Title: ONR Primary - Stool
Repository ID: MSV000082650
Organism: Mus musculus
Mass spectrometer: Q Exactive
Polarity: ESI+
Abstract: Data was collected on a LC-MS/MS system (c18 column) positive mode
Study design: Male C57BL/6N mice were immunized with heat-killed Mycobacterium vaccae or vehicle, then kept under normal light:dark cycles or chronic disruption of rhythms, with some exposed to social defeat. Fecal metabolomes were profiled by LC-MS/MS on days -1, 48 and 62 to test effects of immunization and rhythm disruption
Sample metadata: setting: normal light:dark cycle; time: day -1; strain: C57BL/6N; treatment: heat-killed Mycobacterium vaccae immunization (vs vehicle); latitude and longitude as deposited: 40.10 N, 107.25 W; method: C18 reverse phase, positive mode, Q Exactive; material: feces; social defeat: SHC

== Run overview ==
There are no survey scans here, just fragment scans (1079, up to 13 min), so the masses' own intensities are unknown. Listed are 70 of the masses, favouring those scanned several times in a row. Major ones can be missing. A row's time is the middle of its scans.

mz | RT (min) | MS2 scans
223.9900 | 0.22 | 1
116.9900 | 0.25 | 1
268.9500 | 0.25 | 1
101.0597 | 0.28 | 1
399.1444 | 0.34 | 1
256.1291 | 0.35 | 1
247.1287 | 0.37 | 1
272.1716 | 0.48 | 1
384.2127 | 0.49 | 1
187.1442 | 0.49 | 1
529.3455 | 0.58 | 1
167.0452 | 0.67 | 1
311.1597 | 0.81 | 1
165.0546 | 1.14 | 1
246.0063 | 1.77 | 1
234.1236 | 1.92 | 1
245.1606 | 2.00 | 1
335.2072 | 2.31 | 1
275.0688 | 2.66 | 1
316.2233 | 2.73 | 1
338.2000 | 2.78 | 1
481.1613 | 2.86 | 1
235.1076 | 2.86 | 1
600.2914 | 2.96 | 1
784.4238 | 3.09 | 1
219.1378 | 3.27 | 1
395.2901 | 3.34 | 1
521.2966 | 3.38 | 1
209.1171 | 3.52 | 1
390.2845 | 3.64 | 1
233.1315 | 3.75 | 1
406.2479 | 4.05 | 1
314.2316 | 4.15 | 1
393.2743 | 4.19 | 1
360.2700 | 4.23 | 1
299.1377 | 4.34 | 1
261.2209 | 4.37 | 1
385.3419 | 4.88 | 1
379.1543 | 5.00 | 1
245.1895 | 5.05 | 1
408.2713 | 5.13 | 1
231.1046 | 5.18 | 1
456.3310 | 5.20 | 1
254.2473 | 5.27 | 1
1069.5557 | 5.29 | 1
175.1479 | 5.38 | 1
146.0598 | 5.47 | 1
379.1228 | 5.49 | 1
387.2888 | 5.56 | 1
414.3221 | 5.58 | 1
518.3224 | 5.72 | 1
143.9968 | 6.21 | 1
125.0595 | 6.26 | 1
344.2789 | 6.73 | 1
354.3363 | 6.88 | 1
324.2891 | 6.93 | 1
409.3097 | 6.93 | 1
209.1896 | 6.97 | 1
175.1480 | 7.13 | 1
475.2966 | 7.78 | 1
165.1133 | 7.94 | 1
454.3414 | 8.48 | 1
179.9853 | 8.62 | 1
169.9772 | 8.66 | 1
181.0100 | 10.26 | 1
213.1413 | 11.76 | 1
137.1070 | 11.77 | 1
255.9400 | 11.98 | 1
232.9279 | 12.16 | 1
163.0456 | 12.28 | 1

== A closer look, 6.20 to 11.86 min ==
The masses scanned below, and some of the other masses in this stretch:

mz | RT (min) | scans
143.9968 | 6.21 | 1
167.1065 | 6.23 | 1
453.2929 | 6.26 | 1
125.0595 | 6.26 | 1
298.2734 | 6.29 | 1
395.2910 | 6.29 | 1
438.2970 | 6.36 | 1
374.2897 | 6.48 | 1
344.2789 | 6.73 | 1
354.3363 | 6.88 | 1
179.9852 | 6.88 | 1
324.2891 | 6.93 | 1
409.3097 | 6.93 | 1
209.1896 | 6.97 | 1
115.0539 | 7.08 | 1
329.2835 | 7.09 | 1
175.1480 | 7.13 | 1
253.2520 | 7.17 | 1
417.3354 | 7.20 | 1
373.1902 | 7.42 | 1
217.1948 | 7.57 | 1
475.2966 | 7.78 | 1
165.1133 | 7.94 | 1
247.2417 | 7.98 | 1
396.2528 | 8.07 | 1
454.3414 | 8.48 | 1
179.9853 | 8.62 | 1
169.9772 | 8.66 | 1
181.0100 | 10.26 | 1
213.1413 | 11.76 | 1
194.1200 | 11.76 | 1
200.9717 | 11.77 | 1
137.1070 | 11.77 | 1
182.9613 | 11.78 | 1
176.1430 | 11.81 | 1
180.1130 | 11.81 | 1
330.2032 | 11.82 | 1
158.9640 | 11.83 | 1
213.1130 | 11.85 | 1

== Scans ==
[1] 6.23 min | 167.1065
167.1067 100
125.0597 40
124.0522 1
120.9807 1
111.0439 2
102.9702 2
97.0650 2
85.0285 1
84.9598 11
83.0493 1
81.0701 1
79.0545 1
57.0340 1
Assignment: Ion C10H15O2+, likely [M+H]+ of C10H14O2; structure open.
Peaks: 167.1067 C10H15O2+ (precursor); 125.0597 C7H9O2+ loss of C3H6; 111.0439 C6H7O2+ loss of C4H8; 97.0650 C6H9O+ loss of C4H6O

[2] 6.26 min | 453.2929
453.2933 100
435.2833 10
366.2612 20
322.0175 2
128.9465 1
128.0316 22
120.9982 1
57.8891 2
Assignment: Ion C22H42N2NaO6+, likely [M+Na]+ of C22H42N2O6; structure open.
Possible structures for C22H42N2O6 [M+Na]+ (probability): N-3-hydroxy-13-methyl-hexadecanoyl glycyl-serine, CC(C)CCCCCCCCCCCC(O)CC(=O)NCC(=O)NC(CO)C(=O)O 44%; CCCCCCCCCCCCCCC(O)CC(=O)NCC(=O)NC(CO)C(=O)O (in silico) 5%; none of these 51%
Peaks: 453.2933 C22H42N2NaO6+ (precursor); 435.2833 C22H40N2NaO5+ loss of H2O; 366.2612 C19H37NNaO4+ loss of C3H5NO2; 128.0316 C3H7NNaO3+

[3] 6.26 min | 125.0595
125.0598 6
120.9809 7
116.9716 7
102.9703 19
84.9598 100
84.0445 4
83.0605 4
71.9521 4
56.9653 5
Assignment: Composition C7H9O2+; not identified further. Possibly formed in the source. Some main peaks are unassigned, so the spectrum may be mixed.

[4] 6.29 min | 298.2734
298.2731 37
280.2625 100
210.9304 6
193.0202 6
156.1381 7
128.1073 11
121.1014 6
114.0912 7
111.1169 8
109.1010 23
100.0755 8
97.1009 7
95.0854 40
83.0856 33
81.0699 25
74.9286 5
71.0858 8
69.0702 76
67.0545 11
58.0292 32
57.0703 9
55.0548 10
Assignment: Composition C18H36NO2+; not identified further. This ion alone may not settle the call.
Peaks: 298.2731 C18H36NO2+ (precursor); 280.2625 C18H34NO+ loss of H2O; 156.1381 C9H18NO+ loss of C9H18O; 128.1073 C7H14NO+ loss of C11H22O; 121.1014 C9H13+; 114.0912 C6H12NO+ loss of C12H24O; 111.1169 C8H15+ loss of C10H21NO2; 109.1010 C8H13+ loss of C10H23NO2; 100.0755 C5H10NO+ loss of C13H26O; 97.1009 C7H13+; 95.0854 C7H11+; 83.0856 C6H11+; 81.0699 C6H9+; 71.0858 C5H11+; 69.0702 C5H9+; 67.0545 C5H7+; 58.0292 C2H4NO+; 57.0703 C4H9+; 55.0548 C4H7+

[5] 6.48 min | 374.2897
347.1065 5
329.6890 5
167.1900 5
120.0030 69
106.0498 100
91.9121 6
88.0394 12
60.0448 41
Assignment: Ion C20H40NO5+, likely [M+H]+ of C20H39NO5; structure open.
Possible structures for C20H39NO5 [M+H]+ (probability): CCCCCCCCCCCCCCC(O)CC(=O)NC(CO)C(=O)O (in silico) 9%; none of these 91%
Peaks: 106.0498 C3H8NO3+; 88.0394 C3H6NO2+; 60.0448 C2H6NO+

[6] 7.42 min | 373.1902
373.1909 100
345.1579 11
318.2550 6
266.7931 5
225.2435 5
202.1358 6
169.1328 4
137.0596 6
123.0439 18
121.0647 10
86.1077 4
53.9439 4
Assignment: Tentative composition C24H25N2O2+.
Peaks: 373.1909 C24H25N2O2+ (precursor); 202.1358 C14H18O+•; 169.1328 C9H17N2O+; 137.0596 C8H9O2+; 123.0439 C7H7O2+; 121.0647 C8H9O+

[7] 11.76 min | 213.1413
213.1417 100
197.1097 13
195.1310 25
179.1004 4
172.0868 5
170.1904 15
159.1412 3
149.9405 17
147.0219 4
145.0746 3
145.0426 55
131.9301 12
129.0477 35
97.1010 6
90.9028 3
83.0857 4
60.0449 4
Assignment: Mass differences fit H2O to 195.1310. Low-mass fragments fit 97.1010 C7H13+, 83.0857 C6H11+.

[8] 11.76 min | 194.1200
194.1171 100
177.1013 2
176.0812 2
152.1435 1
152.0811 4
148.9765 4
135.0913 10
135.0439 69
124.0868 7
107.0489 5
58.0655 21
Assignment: Ion C11H16NO2+, likely [M+H]+ of C11H15NO2; structure open.
Peaks: 194.1171 C11H16NO2+ (precursor); 135.0439 C8H7O2+ loss of C3H9N; 107.0489 C7H7O+ loss of C4H9NO; 58.0655 C3H8N+ loss of C8H8O2

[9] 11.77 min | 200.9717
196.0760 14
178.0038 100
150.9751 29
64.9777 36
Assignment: Reads as inorganic or metal-containing ion. This scan alone may not settle the call.

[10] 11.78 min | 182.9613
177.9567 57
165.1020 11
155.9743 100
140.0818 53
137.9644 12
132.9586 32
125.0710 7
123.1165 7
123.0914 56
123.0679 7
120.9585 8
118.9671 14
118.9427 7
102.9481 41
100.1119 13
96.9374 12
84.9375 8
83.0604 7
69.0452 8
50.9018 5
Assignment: Reads as inorganic or metal-containing ion.

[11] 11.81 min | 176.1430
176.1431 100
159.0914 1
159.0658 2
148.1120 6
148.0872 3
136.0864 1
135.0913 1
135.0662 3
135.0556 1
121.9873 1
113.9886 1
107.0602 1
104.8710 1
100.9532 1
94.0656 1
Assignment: Composition C12H18N+; not identified further. This scan alone may not settle the call.

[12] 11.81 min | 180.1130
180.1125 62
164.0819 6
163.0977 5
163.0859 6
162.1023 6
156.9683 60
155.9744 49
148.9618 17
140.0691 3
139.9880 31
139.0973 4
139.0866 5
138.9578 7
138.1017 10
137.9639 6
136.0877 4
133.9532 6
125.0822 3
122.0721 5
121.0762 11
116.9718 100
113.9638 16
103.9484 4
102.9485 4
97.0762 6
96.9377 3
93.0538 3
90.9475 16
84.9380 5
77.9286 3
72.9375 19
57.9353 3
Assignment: Tentative composition C9H14N3O+. This scan alone may not settle the call. Some main peaks are unassigned, so the spectrum may be mixed.

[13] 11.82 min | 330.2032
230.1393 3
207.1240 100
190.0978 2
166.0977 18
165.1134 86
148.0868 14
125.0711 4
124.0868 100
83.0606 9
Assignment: Low-mass fragments fit 166.0977 C8H12N3O+, 165.1134 C8H13N4+, 124.0868 C6H10N3+, 83.0606 C4H7N2+. Candidate ion formulas, none certain: C16H24N7O+ 0.16.

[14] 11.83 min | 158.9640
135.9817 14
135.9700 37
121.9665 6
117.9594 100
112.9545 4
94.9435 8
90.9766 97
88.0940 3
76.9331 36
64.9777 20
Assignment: Reads as salt cluster ion.

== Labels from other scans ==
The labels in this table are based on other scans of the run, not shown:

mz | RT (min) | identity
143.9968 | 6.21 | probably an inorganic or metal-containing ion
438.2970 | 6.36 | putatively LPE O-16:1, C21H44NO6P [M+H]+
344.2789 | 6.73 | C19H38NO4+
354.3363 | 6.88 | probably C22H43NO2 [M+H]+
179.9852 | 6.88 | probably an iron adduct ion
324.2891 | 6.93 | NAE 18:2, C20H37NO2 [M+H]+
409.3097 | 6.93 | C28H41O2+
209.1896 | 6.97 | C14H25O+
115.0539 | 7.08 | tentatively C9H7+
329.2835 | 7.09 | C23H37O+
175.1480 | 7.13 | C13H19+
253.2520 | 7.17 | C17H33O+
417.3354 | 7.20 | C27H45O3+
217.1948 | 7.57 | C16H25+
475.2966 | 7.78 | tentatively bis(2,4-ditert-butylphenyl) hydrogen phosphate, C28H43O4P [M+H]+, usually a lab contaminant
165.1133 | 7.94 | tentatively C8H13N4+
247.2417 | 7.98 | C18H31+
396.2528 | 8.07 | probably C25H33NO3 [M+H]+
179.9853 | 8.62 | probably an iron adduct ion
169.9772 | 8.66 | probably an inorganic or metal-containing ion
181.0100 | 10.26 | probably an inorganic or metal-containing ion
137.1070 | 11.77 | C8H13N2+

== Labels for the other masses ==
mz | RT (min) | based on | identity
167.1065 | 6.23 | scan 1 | probably C10H14O2 [M+H]+
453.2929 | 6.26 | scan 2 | probably C22H42N2O6 [M+Na]+
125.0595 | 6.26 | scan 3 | probably C7H9O2+ (the spectrum may be mixed)
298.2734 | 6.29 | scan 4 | probably C18H36NO2+
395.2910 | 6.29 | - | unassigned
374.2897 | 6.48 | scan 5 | probably C20H39NO5 [M+H]+
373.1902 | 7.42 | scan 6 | tentatively C24H25N2O2+
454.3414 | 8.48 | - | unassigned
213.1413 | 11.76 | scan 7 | unassigned
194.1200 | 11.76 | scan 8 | probably C11H15NO2 [M+H]+
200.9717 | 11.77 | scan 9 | probably an inorganic or metal-containing ion
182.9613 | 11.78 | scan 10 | probably an inorganic or metal-containing ion
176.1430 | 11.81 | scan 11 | probably C12H18N+
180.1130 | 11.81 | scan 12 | tentatively C9H14N3O+ (the spectrum may be mixed)
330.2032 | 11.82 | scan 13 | unassigned
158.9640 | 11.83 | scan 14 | probably a salt cluster ion
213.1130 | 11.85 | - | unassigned